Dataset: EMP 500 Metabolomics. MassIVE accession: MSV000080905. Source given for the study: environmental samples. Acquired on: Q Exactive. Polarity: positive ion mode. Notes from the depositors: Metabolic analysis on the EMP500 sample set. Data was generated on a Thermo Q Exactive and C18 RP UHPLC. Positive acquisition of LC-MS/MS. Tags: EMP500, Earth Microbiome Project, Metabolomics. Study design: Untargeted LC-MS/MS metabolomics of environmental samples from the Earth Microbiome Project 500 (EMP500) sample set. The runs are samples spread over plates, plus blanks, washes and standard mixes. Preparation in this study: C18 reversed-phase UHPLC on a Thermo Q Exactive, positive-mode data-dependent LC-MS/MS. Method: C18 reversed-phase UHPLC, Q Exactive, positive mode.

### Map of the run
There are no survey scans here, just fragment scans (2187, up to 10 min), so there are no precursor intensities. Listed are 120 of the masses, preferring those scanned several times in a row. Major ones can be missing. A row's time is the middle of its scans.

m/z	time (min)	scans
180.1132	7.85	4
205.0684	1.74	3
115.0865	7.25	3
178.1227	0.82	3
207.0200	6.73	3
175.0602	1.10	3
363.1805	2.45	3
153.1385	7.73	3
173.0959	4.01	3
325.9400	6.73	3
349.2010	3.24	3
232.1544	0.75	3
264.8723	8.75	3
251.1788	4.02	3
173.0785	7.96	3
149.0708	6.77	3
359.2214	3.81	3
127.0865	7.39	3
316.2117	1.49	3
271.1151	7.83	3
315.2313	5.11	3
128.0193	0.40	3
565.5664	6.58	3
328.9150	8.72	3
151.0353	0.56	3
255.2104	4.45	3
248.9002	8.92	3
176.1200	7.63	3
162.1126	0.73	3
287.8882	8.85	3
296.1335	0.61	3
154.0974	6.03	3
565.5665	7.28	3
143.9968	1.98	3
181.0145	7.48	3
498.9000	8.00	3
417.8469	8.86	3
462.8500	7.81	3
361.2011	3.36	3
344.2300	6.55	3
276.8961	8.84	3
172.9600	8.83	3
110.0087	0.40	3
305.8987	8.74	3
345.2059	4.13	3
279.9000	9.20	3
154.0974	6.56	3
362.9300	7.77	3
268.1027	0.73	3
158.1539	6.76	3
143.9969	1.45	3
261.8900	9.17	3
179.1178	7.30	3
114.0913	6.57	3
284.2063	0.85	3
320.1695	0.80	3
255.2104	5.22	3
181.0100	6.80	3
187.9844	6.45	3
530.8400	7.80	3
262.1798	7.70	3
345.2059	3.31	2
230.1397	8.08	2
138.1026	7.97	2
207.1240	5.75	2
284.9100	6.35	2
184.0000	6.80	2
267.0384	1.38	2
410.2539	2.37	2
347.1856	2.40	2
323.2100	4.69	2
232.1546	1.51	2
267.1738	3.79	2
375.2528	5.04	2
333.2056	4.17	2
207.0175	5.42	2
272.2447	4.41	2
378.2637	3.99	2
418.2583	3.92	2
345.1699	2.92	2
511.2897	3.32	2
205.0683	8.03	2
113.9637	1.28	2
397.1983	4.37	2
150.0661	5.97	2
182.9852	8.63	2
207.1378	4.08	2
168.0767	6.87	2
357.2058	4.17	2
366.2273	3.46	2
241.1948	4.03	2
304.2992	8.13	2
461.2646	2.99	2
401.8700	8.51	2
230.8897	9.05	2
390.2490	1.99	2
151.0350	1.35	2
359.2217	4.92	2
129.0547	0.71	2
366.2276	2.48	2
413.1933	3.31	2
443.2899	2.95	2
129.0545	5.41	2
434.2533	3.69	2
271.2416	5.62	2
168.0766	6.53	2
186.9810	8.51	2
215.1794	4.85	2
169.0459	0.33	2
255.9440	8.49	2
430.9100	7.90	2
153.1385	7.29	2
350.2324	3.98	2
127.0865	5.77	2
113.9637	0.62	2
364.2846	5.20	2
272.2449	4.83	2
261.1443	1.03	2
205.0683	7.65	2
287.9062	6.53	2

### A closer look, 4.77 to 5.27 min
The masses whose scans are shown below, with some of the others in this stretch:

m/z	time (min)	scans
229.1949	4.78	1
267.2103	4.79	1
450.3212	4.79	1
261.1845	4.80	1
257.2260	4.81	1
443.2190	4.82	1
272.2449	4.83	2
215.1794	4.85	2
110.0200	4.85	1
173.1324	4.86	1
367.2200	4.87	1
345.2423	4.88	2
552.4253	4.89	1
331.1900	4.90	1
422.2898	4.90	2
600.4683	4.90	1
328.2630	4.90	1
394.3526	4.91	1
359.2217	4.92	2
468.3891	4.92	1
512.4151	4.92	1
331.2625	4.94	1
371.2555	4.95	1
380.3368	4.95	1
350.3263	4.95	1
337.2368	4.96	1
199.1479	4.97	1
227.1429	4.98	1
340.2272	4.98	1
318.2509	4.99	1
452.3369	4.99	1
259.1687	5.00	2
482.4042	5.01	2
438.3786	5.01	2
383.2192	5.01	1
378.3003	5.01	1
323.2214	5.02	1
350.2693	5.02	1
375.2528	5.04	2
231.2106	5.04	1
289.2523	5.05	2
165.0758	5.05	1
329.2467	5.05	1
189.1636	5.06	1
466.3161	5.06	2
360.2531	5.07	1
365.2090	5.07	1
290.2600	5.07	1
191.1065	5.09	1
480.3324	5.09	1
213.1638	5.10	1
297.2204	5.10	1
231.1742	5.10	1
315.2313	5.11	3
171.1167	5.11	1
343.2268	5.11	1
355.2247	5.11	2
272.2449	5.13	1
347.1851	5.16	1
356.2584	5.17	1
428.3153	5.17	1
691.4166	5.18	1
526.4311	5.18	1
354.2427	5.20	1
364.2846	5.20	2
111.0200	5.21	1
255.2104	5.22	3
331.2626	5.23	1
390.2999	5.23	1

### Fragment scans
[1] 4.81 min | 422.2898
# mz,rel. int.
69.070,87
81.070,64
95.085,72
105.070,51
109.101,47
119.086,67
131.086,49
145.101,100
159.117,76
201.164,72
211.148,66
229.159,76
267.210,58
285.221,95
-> C24H40NO5+; most likely C24H36O5 as [M+NH4]+. No structure assigned. Confidence 0.99.
Assigned peaks: 285.221: C20H29O+ | 229.159: C16H21O+ | 211.148: C16H19+ | 201.164: C15H21+ | 159.117: C12H15+ | 145.101: C11H13+ | 131.086: C10H11+ | 119.086: C9H11+ | 109.101: C8H13+ | 105.070: C8H9+ | 95.085: C7H11+ | 81.070: C6H9+ | 69.070: C5H9+

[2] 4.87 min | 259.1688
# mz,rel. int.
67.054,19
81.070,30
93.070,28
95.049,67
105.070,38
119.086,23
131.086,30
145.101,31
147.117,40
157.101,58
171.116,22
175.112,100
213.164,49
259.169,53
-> Ion formula C17H23O2+; adduct and structure open. Confidence 1.00.
Assigned peaks: 259.169: precursor | 213.164: C16H21+ (loss of CH2O2) | 175.112: C12H15O+ (loss of C5H8O) | 171.116: C13H15+ (loss of C4H8O2) | 157.101: C12H13+ | 147.117: C11H15+ | 145.101: C11H13+ | 131.086: C10H11+ | 119.086: C9H11+ | 105.070: C8H9+ | 95.049: C6H7O+ | 93.070: C7H9+ | 81.070: C6H9+ | 67.054: C5H7+
Possible structures for C17H22O2 [M+H]+ (probability): C=C1CCC2C(=CCC)C(=O)OC2C2C(=C)CCC12: 0.05 | Coibacin B, CC1CC1C=CCCC=CC=CC1CC=CC(=O)O1: 0.04 | C=C1CCC2C(OC(=O)C23CC3C)C2C(=C)CCC12: 0.04 | none of these: 0.87

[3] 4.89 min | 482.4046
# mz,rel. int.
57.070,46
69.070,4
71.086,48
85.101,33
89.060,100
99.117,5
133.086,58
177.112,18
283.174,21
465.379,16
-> C25H56NO7+; most likely C25H52O7 as [M+NH4]+. No structure assigned. Confidence 1.00. Likely class: Organooxygen compounds.
Assigned peaks: 465.379: C25H53O7+ (loss of NH3) | 283.174: C12H27O7+ | 99.117: C7H15+ | 85.101: C6H13+ | 71.086: C5H11+ | 69.070: C5H9+ | 57.070: C4H9+

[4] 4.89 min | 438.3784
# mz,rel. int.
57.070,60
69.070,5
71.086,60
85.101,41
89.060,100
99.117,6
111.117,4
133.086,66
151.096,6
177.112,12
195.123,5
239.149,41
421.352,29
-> C23H52NO6+; most likely C23H48O6 as [M+NH4]+. No structure assigned. Confidence 0.99. Likely class: Organooxygen compounds.
Assigned peaks: 421.352: C23H49O6+ (loss of NH3) | 239.149: C10H23O6+ | 195.123: C8H19O5+ | 151.096: C6H15O4+ | 111.117: C8H15+ | 99.117: C7H15+ | 85.101: C6H13+ | 71.086: C5H11+ | 69.070: C5H9+ | 57.070: C4H9+

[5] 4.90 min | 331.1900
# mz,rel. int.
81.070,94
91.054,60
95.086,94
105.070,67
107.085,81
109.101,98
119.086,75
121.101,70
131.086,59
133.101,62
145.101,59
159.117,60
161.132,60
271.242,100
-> C20H27O4+; most likely C20H26O4 as [M+H]+. No structure assigned. This scan alone may not settle the call. Confidence 0.81.
Assigned peaks: 161.132: C12H17+ | 159.117: C12H15+ | 145.101: C11H13+ | 133.101: C10H13+ | 131.086: C10H11+ | 121.101: C9H13+ | 119.086: C9H11+ | 109.101: C8H13+ | 107.085: C8H11+ | 105.070: C8H9+ | 95.086: C7H11+ | 91.054: C7H7+ | 81.070: C6H9+

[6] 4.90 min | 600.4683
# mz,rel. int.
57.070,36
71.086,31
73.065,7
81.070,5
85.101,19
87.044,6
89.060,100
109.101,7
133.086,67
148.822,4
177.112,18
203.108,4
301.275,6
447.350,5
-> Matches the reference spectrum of Polidocanol. Formula C30H62O10, ion [M+NH4]+, structure CCCCCCCCCCCCOCCOCCOCCOCCOCCOCCOCCOCCOCCO. Chain isomers are possible. Class: Organooxygen compounds.
Assigned peaks: 301.275: C18H37O3+ | 177.112: C8H17O4+ | 133.086: C6H13O3+ | 89.060: C4H9O2+ | 85.101: C6H13+ | 73.065: C4H9O+ | 71.086: C5H11+ | 57.070: C4H9+

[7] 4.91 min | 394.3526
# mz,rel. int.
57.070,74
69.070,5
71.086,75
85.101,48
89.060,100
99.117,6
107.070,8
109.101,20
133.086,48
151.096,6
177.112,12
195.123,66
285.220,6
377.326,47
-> C21H48NO5+; most likely C21H44O5 as [M+NH4]+. No structure assigned. Confidence 0.98. Likely class: Organooxygen compounds.
Assigned peaks: 377.326: C21H45O5+ (loss of NH3) | 195.123: C8H19O5+ | 151.096: C6H15O4+ | 109.101: C8H13+ | 107.070: C4H11O3+ | 99.117: C7H15+ | 85.101: C6H13+ | 71.086: C5H11+ | 69.070: C5H9+ | 57.070: C4H9+

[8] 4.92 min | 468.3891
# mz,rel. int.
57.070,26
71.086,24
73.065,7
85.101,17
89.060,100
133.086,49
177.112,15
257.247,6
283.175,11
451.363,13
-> [M+NH4]+ of C24H50O7; a weak lead is Hexaethylene glycol monododecyl ether, CCCCCCCCCCCCOCCOCCOCCOCCOCCOCCO or something close to it. Confidence 0.57. Likely class: Organooxygen compounds.
Assigned peaks: 451.363: C24H51O7+ (loss of NH3) | 283.175: C12H27O7+ | 257.247: C16H33O2+ | 85.101: C6H13+ | 73.065: C4H9O+ | 71.086: C5H11+ | 57.070: C4H9+

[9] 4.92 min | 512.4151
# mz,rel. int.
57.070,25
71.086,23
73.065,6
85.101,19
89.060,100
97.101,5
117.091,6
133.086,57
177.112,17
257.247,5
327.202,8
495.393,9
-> [M+NH4]+ of C26H54O8; a weak lead is Dodecylheptaglycol, CCCCCCCCCCCCOCCOCCOCCOCCOCCOCCOCCO or something close to it. Confidence 0.54. Likely class: Organooxygen compounds.
Assigned peaks: 327.202: C14H31O8+ | 257.247: C16H33O2+ | 177.112: C8H17O4+ | 133.086: C6H13O3+ | 117.091: C6H13O2+ | 97.101: C7H13+ | 89.060: C4H9O2+ | 85.101: C6H13+ | 73.065: C4H9O+ | 71.086: C5H11+ | 57.070: C4H9+

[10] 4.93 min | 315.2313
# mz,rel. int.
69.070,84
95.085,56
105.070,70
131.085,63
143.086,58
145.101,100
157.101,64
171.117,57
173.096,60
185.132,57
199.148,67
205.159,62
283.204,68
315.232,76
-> Ion formula C21H31O2+; adduct and structure open. Confidence 1.00.
Assigned peaks: 315.232: precursor | 283.204: C20H27O+ (loss of CH4O) | 205.159: C14H21O+ | 199.148: C15H19+ | 185.132: C14H17+ | 173.096: C12H13O+ | 171.117: C13H15+ | 157.101: C12H13+ | 145.101: C11H13+ | 143.086: C11H11+ | 131.085: C10H11+ | 105.070: C8H9+ | 95.085: C7H11+ | 69.070: C5H9+

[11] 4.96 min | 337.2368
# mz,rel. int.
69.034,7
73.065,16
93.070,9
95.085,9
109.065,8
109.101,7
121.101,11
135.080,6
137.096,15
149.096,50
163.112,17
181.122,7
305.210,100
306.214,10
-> C20H33O4+; most likely C20H32O4 as [M+H]+. No structure assigned. Confidence 0.94.
Assigned peaks: 305.210: C19H29O3+ (loss of CH4O) | 181.122: C11H17O2+ | 163.112: C11H15O+ | 149.096: C10H13O+ | 137.096: C9H13O+ | 135.080: C9H11O+ | 121.101: C9H13+ | 109.101: C8H13+ | 109.065: C7H9O+ | 95.085: C7H11+ | 93.070: C7H9+ | 73.065: C4H9O+ | 69.034: C4H5O+

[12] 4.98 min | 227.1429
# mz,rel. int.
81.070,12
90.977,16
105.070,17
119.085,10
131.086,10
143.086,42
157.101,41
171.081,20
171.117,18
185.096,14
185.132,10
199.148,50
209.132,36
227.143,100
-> Ion formula C16H19O+; adduct and structure open. Confidence 1.00.
Assigned peaks: 227.143: precursor | 209.132: C16H17+ (loss of H2O) | 199.148: C15H19+ (loss of CO) | 185.132: C14H17+ (loss of C2H2O) | 185.096: C13H13O+ (loss of C3H6) | 171.117: C13H15+ (loss of C3H4O) | 171.081: C12H11O+ (loss of C4H8) | 157.101: C12H13+ (loss of C4H6O) | 143.086: C11H11+ (loss of C5H8O) | 131.086: C10H11+ (loss of C6H8O) | 119.085: C9H11+ | 105.070: C8H9+ | 81.070: C6H9+

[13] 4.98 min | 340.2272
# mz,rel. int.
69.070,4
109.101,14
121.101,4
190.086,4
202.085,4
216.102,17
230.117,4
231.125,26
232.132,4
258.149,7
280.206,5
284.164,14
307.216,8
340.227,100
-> Best ion formula, uncertain: C22H30NO2+. Confidence 0.61.
Assigned peaks: 340.227: precursor | 284.164: C18H22NO2+ (loss of C4H8) | 280.206: C20H26N+ (loss of C2H4O2) | 258.149: C16H20NO2+ (loss of C6H10) | 231.125: C14H17NO2+• | 230.117: C14H16NO2+ | 216.102: C13H14NO2+ | 202.085: C12H12NO2+ | 190.086: C11H12NO2+ | 121.101: C9H13+ | 109.101: C8H13+ | 69.070: C5H9+

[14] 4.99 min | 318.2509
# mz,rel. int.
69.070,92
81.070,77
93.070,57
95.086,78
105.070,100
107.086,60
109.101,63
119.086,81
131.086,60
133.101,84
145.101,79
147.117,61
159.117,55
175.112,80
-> Ion formula C21H33O2+; adduct and structure open. The selected precursor is its M+1 isotope peak. Confidence 0.92.

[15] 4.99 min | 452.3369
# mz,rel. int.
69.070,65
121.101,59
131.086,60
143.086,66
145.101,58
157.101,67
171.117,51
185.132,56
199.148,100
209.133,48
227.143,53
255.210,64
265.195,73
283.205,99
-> C26H46NO5+; most likely C26H42O5 as [M+NH4]+. No structure assigned. Confidence 0.99.
Assigned peaks: 227.143: C16H19O+ | 209.133: C16H17+ | 199.148: C15H19+ | 185.132: C14H17+ | 171.117: C13H15+ | 157.101: C12H13+ | 145.101: C11H13+ | 143.086: C11H11+ | 131.086: C10H11+ | 121.101: C9H13+ | 69.070: C5H9+

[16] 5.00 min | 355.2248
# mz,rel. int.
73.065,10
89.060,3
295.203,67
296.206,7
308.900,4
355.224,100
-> Best ion formula, uncertain: C21H32NaO3+. Confidence 0.51.
Assigned peaks: 355.224: precursor | 295.203: C19H28NaO+ (loss of C2H4O2) | 73.065: C4H9O+

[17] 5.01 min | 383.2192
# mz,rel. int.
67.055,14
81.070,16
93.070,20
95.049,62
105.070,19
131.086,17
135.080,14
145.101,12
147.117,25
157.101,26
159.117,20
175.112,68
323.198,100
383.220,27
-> C22H32NaO4+; most likely C22H32O4 as [M+Na]+. No structure assigned. Confidence 0.94. Likely class: Prenol lipids.
Assigned peaks: 383.220: precursor | 323.198: C20H28NaO2+ (loss of C2H4O2) | 175.112: C12H15O+ | 159.117: C12H15+ | 157.101: C12H13+ | 147.117: C11H15+ | 145.101: C11H13+ | 135.080: C9H11O+ | 131.086: C10H11+ | 105.070: C8H9+ | 95.049: C6H7O+ | 93.070: C7H9+ | 81.070: C6H9+ | 67.055: C5H7+

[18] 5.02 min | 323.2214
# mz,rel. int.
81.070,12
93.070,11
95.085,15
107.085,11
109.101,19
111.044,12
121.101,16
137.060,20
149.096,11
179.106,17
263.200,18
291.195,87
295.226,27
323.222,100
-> Ion formula C19H31O4+; adduct and structure open. Confidence 1.00.
Assigned peaks: 323.222: precursor | 295.226: C18H31O3+ (loss of CO) | 291.195: C18H27O3+ (loss of CH4O) | 263.200: C17H27O2+ (loss of C2H4O2) | 179.106: C11H15O2+ | 149.096: C10H13O+ | 137.060: C8H9O2+ | 121.101: C9H13+ | 111.044: C6H7O2+ | 109.101: C8H13+ | 107.085: C8H11+ | 95.085: C7H11+ | 93.070: C7H9+ | 81.070: C6H9+

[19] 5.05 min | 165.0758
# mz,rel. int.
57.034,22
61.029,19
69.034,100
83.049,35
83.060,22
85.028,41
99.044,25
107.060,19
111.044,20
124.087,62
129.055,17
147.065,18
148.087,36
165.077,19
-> C6H13O5+; most likely C6H12O5 as [M+H]+. No structure assigned. Confidence 0.91. Likely class: Organooxygen compounds.
Assigned peaks: 165.077: precursor | 147.065: C6H11O4+ (loss of H2O) | 129.055: C6H9O3+ (loss of 2 H2O) | 111.044: C6H7O2+ (loss of 3 H2O) | 99.044: C5H7O2+ | 85.028: C4H5O2+ | 83.049: C5H7O+ | 69.034: C4H5O+ | 61.029: C2H5O2+ | 57.034: C3H5O+
Possible structures (probability): 1,5-anhydro-glucitol, OCC1OCC(O)C(O)C1O as [M+H]+: 0.06 | 2-[(1R)-1,2-dihydroxyethyl]oxolane-3,4-diol, OCC(O)C1OCC(O)C1O as [M+H]+: 0.05 | Mannitol, OCC(O)C(O)C(O)C(O)CO as [M+H-H2O]+: 0.04 | Arabino-2-deoxyhexose, OCC1OC(O)CC(O)C1O as [M+H]+: 0.04 | none of these: 0.81

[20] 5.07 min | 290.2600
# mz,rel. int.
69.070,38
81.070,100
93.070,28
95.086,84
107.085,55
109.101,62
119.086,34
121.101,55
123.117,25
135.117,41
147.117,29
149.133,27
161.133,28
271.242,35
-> Low-mass fragments fit 161.133 C12H17+, 149.133 C11H17+, 147.117 C11H15+, 135.117 C10H15+, 123.117 C9H15+, 121.101 C9H13+, 119.086 C9H11+, 109.101 C8H13+, 107.085 C8H11+, 95.086 C7H11+, 93.070 C7H9+, 81.070 C6H9+, 69.070 C5H9+.

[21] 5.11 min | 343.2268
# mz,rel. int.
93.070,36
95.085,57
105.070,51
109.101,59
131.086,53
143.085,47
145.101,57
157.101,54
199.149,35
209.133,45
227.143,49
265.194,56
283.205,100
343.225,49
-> Ion formula C22H31O3+; adduct and structure open. Confidence 1.00.
Assigned peaks: 343.225: precursor | 283.205: C20H27O+ (loss of C2H4O2) | 265.194: C20H25+ (loss of C2H6O3) | 227.143: C16H19O+ | 209.133: C16H17+ | 199.149: C15H19+ | 157.101: C12H13+ | 145.101: C11H13+ | 143.085: C11H11+ | 131.086: C10H11+ | 109.101: C8H13+ | 105.070: C8H9+ | 95.085: C7H11+ | 93.070: C7H9+

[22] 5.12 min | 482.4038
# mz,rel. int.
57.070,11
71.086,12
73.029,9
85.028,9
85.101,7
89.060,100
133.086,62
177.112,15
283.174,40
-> C25H56NO7+; most likely C25H52O7 as [M+NH4]+. No structure assigned. Confidence 0.86. Likely class: Organooxygen compounds.
Assigned peaks: 283.174: C12H27O7+ | 85.101: C6H13+ | 85.028: C4H5O2+ | 73.029: C3H5O2+ | 71.086: C5H11+ | 57.070: C4H9+
Possible structures for C25H52O7 [M+NH4]+ (probability): CCCCCCCCCCCCCOCCOCCOCCOCCOCCOCCO: 0.27 | CCCCCCCCCCCC(C)OCCOCCOCCOCCOCCOCCO (in silico): 0.08 | none of these: 0.65

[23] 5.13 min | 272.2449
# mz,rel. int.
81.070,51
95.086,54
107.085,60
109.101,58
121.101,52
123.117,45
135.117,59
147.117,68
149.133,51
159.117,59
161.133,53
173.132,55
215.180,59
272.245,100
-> Ion formula C20H31+; adduct and structure open. The selected precursor is its M+1 isotope peak. Confidence 0.98.

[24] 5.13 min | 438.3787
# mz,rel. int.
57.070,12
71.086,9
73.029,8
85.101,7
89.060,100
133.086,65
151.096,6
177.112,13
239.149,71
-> C23H52NO6+; most likely C23H48O6 as [M+NH4]+. No structure assigned. Confidence 0.89. Likely class: Organooxygen compounds.
Assigned peaks: 239.149: C10H23O6+ | 151.096: C6H15O4+ | 85.101: C6H13+ | 73.029: C3H5O2+ | 71.086: C5H11+ | 57.070: C4H9+
Possible structures for C23H48O6 [M+NH4]+ (probability): 2-[2-[2-[2-(2-tridecoxyethoxy)ethoxy]ethoxy]ethoxy]ethanol, CCCCCCCCCCCCCOCCOCCOCCOCCOCCO: 0.20 | CCCCCCCCCCCC(C)OCCOCCOCCOCCOCCO (in silico): 0.11 | none of these: 0.69

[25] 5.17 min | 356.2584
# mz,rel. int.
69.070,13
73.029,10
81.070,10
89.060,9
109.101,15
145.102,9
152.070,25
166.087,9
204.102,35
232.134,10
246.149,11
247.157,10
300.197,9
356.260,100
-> Losses from the precursor: C4H8 to 300.197. Low-mass fragments fit 166.087 C9H12NO2+, 145.102 C11H13+, 109.101 C8H13+, 89.060 C4H9O2+, 81.070 C6H9+, 73.029 C3H5O2+, 69.070 C5H9+.

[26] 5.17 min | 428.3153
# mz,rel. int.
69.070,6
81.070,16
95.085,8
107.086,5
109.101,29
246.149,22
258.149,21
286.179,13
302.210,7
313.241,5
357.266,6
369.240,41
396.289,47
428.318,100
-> Best ion formula, uncertain: C27H42NO3+. Confidence 0.90.
Assigned peaks: 428.318: precursor | 396.289: C26H38NO2+ (loss of CH4O) | 357.266: C23H35NO2+• | 313.241: C21H31NO+• | 302.210: C19H28NO2+ | 286.179: C18H24NO2+ | 258.149: C16H20NO2+ | 246.149: C15H20NO2+ | 109.101: C8H13+ | 107.086: C8H11+ | 95.085: C7H11+ | 81.070: C6H9+ | 69.070: C5H9+

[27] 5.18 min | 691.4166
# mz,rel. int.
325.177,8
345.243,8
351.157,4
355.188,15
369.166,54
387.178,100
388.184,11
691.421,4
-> Best ion formula, uncertain: C40H60NaO8+. Another ion of the same compound would help confirm this. Confidence 0.72.
Assigned peaks: 691.421: precursor | 387.178: C20H28NaO6+ | 369.166: C20H26NaO5+ | 355.188: C20H28NaO4+ | 351.157: C20H24NaO4+ | 345.243: C22H33O3+ | 325.177: C19H26NaO3+

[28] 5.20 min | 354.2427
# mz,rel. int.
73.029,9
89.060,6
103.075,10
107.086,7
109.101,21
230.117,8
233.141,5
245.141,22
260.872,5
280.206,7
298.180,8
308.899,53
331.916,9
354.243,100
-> Best ion formula, uncertain: C23H32NO2+. This scan alone may not settle the call. Confidence 0.78.
Assigned peaks: 354.243: precursor | 298.180: C19H24NO2+ (loss of C4H8) | 280.206: C20H26N+ (loss of C3H6O2) | 245.141: C15H19NO2+• | 230.117: C14H16NO2+ | 109.101: C8H13+ | 107.086: C8H11+ | 103.075: C5H11O2+ | 73.029: C3H5O2+

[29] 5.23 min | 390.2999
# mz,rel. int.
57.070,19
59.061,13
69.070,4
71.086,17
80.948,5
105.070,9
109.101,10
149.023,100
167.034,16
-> Best ion formula, uncertain: C24H40NO3+. This scan alone may not settle the call. Confidence 0.85.
Assigned peaks: 149.023: C8H5O3+ | 109.101: C8H13+ | 105.070: C8H9+ | 71.086: C5H11+ | 69.070: C5H9+ | 57.070: C4H9+

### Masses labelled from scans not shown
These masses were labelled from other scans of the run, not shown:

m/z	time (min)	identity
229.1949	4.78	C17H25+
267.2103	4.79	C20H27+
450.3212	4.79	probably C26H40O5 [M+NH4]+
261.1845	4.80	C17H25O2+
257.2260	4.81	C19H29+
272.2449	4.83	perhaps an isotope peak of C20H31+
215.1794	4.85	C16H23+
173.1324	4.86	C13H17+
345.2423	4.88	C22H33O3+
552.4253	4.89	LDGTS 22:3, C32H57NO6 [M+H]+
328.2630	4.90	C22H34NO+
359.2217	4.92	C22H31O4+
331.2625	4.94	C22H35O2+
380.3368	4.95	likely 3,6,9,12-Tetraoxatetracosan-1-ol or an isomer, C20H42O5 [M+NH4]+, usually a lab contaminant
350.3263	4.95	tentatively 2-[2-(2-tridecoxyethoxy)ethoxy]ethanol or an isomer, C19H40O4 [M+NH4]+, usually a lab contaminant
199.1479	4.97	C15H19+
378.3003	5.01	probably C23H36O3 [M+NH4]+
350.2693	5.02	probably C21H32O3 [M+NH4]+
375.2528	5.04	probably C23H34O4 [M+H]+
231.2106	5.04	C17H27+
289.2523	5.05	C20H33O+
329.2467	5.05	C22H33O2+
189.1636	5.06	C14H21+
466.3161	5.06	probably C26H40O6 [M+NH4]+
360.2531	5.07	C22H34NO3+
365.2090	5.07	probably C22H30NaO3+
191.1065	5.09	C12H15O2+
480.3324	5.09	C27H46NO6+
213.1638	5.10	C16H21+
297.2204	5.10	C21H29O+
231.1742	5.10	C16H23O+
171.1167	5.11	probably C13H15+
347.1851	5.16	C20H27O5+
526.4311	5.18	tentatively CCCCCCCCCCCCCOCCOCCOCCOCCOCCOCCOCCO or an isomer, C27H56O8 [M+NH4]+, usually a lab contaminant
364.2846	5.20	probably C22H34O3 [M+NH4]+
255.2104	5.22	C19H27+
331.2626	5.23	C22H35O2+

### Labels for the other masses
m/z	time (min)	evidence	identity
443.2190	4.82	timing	probably [M+K]+ of the molecule that gives 422.2898 (C24H36O5)
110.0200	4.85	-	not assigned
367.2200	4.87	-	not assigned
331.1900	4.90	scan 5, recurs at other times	probably C20H26O4 [M+H]+ (perhaps background, or a peak's tail)
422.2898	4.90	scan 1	probably C24H36O5 [M+NH4]+
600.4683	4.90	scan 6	putatively Polidocanol or an isomer, C30H62O10 [M+NH4]+, usually a lab contaminant
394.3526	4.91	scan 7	probably C21H44O5 [M+NH4]+, in a PEG-type series, so probably a contaminant
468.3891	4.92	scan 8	tentatively Hexaethylene glycol monododecyl ether or an isomer, C24H50O7 [M+NH4]+, usually a lab contaminant
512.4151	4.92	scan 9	tentatively Dodecylheptaglycol or an isomer, C26H54O8 [M+NH4]+, usually a lab contaminant
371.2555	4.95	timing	probably [M+K]+ of the molecule that gives 350.3263 (tentatively 2-[2-(2-tridecoxyethoxy)ethoxy]ethanol or an isomer), usually a lab contaminant
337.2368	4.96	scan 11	probably C20H32O4 [M+H]+
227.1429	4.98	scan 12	C16H19O+
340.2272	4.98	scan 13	tentatively C22H30NO2+
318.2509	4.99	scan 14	perhaps an isotope peak of C21H33O2+
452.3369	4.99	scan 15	probably C26H42O5 [M+NH4]+
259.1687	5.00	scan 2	C17H23O2+
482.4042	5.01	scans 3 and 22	probably C25H52O7 [M+NH4]+, in a PEG-type series, so probably a contaminant
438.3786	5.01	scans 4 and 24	probably C23H48O6 [M+NH4]+, in a PEG-type series, so probably a contaminant
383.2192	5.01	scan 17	probably C22H32O4 [M+Na]+
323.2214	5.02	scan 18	C19H31O4+
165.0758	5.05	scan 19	probably C6H12O5 [M+H]+
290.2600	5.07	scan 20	not assigned
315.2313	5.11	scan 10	C21H31O2+
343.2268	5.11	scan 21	C22H31O3+
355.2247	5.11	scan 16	tentatively C21H32NaO3+
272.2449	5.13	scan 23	perhaps an isotope peak of C20H31+
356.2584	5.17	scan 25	not assigned
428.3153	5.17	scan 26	tentatively C27H42NO3+
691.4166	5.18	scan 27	tentatively C40H60NaO8+
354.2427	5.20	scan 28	tentatively C23H32NO2+
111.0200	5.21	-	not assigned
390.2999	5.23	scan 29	tentatively C24H40NO3+

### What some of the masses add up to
- At 4.90 min, 2 masses probably come from one molecule, C24H36O5: 422.2898 [M+NH4]+ and 443.2190 [M+K]+.
- At 4.95 min, 2 masses probably come from one molecule, tentatively 2-[2-(2-tridecoxyethoxy)ethoxy]ethanol or an isomer (C19H40O4), usually a lab contaminant: 350.3263 [M+NH4]+ and 371.2555 [M+K]+.